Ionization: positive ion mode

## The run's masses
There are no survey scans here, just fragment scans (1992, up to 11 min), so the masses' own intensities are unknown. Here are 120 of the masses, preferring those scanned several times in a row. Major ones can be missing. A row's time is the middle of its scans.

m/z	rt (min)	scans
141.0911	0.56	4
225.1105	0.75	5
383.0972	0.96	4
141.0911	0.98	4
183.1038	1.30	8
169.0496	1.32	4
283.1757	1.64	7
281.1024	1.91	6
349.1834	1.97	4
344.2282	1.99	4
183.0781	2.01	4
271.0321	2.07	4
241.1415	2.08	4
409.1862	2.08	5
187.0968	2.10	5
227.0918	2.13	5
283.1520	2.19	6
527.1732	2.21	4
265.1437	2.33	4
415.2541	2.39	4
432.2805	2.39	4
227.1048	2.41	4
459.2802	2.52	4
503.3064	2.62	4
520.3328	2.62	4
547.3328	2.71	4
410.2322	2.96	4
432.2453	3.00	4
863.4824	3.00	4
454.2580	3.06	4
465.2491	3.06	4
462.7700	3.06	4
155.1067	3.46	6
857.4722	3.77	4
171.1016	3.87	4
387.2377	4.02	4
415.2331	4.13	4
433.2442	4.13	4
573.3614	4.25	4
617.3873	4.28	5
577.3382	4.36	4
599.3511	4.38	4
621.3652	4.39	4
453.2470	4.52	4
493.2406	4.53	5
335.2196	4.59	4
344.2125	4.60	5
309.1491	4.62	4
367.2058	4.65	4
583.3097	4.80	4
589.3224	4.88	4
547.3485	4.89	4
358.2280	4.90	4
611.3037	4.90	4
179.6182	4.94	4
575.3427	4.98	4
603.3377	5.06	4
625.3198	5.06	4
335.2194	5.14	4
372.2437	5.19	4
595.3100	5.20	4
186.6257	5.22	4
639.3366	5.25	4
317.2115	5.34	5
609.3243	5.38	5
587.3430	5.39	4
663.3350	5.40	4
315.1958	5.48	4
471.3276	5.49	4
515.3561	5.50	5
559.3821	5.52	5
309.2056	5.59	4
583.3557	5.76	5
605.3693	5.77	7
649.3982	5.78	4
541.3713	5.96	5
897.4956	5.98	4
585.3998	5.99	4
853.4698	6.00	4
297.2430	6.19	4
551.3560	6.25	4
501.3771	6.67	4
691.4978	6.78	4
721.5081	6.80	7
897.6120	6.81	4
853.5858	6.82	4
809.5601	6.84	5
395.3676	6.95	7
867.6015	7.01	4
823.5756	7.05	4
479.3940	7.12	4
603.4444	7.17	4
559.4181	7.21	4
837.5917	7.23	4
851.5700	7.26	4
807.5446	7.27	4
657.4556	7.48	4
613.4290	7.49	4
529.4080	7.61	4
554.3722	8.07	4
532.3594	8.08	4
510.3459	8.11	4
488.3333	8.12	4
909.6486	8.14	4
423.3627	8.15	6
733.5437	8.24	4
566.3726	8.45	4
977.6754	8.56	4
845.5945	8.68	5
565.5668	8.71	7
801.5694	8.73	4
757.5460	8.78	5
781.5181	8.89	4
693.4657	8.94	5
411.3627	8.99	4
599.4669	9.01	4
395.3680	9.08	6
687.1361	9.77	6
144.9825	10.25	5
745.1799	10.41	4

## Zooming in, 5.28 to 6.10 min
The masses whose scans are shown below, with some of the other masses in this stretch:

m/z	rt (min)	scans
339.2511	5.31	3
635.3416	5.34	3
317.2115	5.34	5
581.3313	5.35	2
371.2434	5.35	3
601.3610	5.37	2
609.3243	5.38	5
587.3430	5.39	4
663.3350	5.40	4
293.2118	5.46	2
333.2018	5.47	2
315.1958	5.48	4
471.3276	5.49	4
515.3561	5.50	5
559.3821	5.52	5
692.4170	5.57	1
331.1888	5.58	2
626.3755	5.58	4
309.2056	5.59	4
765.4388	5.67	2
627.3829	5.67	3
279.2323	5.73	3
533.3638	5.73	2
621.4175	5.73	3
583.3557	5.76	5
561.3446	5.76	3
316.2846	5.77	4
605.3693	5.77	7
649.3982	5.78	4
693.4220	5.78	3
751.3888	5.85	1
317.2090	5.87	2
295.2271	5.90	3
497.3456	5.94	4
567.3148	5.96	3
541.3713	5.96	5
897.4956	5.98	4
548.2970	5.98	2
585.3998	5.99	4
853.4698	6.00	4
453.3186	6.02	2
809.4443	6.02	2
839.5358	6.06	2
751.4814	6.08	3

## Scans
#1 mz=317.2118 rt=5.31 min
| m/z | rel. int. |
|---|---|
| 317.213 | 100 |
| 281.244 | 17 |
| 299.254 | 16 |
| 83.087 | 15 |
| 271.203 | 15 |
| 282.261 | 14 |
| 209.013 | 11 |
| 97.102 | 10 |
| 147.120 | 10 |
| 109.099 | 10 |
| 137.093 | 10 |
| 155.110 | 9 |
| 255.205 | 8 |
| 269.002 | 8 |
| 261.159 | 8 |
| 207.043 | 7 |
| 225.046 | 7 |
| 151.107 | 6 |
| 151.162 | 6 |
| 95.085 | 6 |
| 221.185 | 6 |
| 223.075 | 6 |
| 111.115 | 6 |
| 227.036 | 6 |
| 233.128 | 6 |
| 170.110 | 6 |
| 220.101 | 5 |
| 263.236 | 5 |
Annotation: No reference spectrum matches. No confident formula. Small ions: 97.102 C7H13+, 95.085 C7H11+.

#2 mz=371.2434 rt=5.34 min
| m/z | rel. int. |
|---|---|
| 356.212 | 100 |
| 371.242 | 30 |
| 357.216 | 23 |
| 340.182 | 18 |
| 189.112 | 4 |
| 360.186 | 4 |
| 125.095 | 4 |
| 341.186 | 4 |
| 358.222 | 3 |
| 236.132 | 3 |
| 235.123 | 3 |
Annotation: Best ion formula, uncertain: C20H35O6+. A better scan would help confirm this. Much of the strong signal is not assigned to this ion.

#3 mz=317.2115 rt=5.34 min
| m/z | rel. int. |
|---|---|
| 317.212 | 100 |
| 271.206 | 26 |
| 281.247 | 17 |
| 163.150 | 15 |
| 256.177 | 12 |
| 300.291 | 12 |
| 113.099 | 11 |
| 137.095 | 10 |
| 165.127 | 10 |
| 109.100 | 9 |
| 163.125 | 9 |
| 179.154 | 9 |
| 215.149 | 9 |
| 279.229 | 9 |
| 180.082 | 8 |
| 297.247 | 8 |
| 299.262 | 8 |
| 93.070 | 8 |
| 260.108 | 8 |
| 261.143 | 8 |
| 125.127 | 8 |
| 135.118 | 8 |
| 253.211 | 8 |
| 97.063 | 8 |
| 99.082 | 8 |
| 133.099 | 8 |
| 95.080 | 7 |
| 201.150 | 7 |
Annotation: Ion formula C20H29O3+; adduct and structure open.

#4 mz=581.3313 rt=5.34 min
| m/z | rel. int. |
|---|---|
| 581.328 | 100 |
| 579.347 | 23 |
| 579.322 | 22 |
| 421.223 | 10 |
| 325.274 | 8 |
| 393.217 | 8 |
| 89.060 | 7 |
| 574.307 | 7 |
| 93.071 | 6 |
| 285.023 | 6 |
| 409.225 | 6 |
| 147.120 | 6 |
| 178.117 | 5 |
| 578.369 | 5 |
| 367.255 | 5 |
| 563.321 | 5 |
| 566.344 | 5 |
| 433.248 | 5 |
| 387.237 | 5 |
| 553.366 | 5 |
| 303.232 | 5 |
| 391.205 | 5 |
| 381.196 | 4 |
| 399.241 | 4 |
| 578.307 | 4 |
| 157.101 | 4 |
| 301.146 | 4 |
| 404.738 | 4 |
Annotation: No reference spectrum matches. No confident formula. Mass differences fit H2O to 563.321. Small ions: 157.101 C12H13+, 89.060 C4H9O2+. Often a marker: 89.060 (polyethylene glycol unit); isomers are possible.

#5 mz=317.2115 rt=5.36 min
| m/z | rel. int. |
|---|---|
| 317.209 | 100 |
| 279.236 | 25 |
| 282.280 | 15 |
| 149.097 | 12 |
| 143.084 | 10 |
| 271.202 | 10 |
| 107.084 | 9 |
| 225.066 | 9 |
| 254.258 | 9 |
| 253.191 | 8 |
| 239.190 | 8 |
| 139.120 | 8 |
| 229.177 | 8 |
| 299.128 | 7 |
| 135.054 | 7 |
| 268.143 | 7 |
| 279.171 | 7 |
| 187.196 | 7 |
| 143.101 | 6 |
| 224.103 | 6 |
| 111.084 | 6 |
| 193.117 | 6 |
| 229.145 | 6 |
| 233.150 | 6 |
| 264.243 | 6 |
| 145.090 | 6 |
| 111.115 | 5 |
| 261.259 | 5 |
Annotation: Best ion formula, uncertain: C20H29O3+.

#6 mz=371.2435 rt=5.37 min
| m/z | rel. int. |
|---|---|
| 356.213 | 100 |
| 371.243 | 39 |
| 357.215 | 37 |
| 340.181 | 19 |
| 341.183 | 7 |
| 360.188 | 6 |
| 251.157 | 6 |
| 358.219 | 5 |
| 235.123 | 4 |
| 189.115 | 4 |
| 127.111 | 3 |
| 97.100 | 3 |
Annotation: Best ion formula, uncertain: C20H35O6+. A better scan would help confirm this. Much of the strong signal is not assigned to this ion.

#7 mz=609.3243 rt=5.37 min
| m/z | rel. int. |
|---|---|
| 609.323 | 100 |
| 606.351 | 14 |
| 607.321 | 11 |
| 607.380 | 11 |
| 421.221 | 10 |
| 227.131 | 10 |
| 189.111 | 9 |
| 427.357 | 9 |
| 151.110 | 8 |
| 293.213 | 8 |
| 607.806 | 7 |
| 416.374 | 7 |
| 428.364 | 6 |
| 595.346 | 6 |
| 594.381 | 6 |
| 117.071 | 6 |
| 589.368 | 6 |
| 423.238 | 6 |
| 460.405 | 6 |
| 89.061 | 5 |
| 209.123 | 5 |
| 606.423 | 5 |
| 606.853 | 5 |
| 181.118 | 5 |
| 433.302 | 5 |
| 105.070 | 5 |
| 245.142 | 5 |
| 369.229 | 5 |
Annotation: Best ion formula, uncertain: C30H50NaO11+. Another ion of the same compound would help confirm this.

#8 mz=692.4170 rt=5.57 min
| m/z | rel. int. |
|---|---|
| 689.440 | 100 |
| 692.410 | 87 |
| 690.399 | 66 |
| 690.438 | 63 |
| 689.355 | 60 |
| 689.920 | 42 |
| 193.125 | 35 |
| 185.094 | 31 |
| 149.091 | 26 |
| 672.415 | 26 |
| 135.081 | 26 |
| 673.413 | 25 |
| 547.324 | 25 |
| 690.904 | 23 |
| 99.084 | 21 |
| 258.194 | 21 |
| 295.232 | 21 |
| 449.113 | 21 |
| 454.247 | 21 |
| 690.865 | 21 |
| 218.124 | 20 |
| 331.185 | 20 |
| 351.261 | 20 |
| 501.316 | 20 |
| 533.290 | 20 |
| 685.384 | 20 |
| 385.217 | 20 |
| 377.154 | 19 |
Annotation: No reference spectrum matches. No confident formula. Small ions: 149.091 C5H13N2O3+, 135.081 C9H11O+.

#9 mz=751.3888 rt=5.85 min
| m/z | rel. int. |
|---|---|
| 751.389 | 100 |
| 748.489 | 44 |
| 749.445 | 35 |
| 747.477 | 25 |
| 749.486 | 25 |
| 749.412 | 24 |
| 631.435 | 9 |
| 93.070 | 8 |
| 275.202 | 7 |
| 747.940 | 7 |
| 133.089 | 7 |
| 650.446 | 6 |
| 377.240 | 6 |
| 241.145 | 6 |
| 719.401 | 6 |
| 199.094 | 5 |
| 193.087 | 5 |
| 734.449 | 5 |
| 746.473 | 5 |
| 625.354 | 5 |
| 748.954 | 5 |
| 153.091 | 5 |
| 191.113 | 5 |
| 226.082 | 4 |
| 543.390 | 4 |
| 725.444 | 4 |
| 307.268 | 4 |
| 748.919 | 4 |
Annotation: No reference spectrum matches. No confident formula. Small ions: 153.091 C9H13O2+, 93.070 C7H9+.

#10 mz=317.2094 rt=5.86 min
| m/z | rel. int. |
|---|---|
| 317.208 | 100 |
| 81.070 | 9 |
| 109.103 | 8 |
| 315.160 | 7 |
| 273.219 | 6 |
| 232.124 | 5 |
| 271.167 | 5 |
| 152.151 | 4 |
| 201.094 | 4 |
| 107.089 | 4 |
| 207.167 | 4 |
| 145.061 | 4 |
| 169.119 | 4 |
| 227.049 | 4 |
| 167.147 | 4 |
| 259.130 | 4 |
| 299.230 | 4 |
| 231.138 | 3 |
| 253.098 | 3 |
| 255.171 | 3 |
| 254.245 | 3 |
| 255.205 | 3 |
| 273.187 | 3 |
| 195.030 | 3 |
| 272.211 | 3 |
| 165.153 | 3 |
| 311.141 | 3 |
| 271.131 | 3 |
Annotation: Best ion formula, uncertain: C18H30NaO3+. A better scan would help confirm this.

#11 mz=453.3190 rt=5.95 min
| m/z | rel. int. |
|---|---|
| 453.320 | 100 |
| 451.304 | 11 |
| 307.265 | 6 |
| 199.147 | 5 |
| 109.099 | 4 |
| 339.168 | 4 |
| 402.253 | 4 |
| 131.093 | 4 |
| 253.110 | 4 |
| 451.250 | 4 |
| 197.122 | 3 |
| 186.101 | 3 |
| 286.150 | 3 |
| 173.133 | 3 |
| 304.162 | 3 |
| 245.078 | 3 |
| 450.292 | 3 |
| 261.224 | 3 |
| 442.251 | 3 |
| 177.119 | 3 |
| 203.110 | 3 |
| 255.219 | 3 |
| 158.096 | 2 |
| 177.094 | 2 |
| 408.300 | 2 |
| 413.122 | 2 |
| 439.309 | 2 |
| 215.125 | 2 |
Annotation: Best ion formula, uncertain: C24H46NaO6+.

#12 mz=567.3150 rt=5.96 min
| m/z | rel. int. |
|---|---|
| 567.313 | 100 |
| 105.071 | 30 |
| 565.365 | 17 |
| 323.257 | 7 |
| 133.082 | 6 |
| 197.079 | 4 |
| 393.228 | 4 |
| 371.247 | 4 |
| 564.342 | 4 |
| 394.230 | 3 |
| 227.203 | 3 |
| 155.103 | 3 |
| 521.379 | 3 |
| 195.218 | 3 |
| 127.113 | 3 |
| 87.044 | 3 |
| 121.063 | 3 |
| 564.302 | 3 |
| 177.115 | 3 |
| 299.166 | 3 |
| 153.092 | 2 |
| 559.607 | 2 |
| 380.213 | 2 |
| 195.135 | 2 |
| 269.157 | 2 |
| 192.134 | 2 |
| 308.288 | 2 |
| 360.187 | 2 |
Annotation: Best ion formula, uncertain: C28H48NaO10+. Another ion of the same compound would help confirm this.

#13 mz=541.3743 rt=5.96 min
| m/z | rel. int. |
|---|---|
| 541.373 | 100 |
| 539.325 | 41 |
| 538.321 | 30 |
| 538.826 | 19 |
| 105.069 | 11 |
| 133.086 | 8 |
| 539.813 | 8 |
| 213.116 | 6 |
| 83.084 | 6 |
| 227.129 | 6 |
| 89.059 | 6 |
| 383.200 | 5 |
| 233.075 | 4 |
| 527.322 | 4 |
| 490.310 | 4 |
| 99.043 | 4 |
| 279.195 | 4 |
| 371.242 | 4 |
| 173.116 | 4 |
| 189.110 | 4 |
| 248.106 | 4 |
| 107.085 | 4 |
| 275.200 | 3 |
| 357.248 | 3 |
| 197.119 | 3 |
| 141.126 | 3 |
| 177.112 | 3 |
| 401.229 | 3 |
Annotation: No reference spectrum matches. No confident formula. Small ions: 133.086 C6H13O3+, 107.085 C8H11+, 105.069 C8H9+, 89.059 C4H9O2+. Often a marker: 133.086 (polyethylene glycol unit); isomers are possible.

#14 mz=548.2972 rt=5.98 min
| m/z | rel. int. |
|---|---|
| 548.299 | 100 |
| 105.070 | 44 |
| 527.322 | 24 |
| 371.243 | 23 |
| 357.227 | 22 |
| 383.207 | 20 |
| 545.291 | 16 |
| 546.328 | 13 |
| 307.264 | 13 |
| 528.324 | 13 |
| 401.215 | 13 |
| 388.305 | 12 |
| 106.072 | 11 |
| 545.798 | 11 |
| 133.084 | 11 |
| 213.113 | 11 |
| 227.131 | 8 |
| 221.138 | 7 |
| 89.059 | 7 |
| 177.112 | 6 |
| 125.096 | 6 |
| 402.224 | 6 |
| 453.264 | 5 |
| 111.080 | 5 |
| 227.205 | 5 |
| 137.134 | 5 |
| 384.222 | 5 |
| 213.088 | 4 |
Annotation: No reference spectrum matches. No confident formula. Small ions: 125.096 C8H13O+, 111.080 C7H11O+, 105.070 C8H9+, 89.059 C4H9O2+. Often a marker: 89.059 (polyethylene glycol unit); isomers are possible.

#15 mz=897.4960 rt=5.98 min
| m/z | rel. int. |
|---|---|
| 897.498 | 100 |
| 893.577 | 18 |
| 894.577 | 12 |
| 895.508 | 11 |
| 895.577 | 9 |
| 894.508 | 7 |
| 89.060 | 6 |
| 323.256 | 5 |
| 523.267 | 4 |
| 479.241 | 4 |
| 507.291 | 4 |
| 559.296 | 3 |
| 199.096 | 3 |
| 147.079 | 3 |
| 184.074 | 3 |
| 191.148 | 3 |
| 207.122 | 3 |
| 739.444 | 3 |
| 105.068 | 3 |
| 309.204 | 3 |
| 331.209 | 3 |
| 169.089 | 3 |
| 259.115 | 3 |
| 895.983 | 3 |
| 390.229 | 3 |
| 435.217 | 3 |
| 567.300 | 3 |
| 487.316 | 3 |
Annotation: Best ion formula, uncertain: C48H74NaO14+. A better scan would help confirm this.

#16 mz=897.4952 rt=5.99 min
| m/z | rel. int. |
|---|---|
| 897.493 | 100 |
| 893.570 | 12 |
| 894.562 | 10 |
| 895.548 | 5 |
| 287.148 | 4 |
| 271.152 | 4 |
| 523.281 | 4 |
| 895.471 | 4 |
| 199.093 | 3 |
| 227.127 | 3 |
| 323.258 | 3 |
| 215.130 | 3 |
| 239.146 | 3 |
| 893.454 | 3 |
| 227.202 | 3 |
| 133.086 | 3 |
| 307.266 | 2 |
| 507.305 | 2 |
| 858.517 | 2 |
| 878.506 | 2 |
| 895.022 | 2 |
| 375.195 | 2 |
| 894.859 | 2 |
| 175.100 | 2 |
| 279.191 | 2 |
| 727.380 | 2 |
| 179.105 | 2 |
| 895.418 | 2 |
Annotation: Best ion formula, uncertain: C48H74NaO14+. A better scan would help confirm this.

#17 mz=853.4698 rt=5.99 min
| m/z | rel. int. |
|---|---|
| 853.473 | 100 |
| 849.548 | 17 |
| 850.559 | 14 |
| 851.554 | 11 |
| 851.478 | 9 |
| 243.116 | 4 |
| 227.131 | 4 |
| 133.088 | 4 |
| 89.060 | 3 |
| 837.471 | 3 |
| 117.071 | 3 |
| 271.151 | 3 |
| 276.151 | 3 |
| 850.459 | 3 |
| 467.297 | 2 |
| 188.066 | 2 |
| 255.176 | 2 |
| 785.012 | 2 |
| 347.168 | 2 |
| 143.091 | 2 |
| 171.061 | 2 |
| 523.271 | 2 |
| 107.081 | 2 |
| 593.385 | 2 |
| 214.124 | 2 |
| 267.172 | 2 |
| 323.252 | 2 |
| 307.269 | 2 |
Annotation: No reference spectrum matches. No confident formula. Small ions: 107.081 C3H11N2O2+, 89.060 C4H9O2+. Often a marker: 89.060 (polyethylene glycol unit); isomers are possible.

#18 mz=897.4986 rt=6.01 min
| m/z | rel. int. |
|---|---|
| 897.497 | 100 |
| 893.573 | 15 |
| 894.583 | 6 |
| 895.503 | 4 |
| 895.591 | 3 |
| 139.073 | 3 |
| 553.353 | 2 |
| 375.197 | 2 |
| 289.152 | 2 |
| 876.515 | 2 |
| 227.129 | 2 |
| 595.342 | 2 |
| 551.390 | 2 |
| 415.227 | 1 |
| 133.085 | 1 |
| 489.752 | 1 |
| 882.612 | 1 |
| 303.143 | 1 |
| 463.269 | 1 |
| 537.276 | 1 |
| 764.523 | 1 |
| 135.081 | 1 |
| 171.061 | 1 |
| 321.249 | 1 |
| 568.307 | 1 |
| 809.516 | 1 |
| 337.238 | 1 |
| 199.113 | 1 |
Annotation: Best ion formula, uncertain: C48H74NaO14+. A better scan would help confirm this.

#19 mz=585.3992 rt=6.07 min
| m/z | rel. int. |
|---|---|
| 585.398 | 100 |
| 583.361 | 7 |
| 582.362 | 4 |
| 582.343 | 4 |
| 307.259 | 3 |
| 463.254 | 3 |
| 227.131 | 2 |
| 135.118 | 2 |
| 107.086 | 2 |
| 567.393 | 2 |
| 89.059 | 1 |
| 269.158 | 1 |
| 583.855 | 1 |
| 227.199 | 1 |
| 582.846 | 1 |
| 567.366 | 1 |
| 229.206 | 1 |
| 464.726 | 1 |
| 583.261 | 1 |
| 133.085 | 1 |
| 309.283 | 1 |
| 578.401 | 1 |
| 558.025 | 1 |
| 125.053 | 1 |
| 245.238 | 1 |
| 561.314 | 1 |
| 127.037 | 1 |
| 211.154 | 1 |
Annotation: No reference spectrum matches. No confident formula. Small ions: 107.086 C8H11+, 89.059 C4H9O2+. Often a marker: 89.059 (polyethylene glycol unit); isomers are possible.

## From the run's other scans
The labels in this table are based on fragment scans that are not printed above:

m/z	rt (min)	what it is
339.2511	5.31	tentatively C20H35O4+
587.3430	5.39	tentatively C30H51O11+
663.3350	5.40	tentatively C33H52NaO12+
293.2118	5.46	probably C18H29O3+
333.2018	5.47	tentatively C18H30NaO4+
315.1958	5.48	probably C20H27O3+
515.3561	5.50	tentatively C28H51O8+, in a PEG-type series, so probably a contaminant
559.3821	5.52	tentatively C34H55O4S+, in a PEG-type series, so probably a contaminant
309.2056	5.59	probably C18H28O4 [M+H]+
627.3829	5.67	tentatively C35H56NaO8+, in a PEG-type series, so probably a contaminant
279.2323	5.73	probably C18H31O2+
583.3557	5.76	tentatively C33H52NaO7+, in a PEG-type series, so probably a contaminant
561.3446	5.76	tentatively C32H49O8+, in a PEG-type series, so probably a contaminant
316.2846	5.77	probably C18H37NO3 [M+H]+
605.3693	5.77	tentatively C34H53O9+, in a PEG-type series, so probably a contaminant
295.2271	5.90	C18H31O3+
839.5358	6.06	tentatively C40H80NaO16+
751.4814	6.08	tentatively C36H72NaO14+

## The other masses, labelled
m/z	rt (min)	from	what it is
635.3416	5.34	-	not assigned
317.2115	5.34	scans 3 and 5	probably C20H29O3+
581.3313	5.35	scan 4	not assigned
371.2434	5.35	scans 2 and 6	tentatively C20H35O6+ (the spectrum may be mixed)
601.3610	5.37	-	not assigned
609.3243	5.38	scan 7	tentatively C30H50NaO11+
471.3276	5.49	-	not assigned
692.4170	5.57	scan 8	not assigned
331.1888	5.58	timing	probably [M+Na]+ of the molecule that gives 309.2056 (C18H28O4)
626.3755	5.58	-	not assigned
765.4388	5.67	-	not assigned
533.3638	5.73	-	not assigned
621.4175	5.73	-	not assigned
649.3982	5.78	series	probably an ethoxylated polymer, in a series with steps of C2H4O
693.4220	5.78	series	probably an ethoxylated polymer, in a series with steps of C2H4O
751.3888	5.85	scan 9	not assigned
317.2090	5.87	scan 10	tentatively C18H30NaO3+
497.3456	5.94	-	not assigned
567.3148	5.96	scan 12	tentatively C28H48NaO10+
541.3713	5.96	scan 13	not assigned
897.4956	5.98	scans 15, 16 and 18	tentatively C48H74NaO14+, in a PEG-type series, so probably a contaminant
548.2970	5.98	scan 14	not assigned
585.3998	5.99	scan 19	not assigned
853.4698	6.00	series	probably an ethoxylated polymer, in a series with steps of C2H4O
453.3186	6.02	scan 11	tentatively C24H46NaO6+
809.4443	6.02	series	probably an ethoxylated polymer, in a series with steps of C2H4O

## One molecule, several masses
- At 5.59 min, 2 masses probably come from one molecule, C18H28O4: 309.2056 [M+H]+ and 331.1888 [M+Na]+.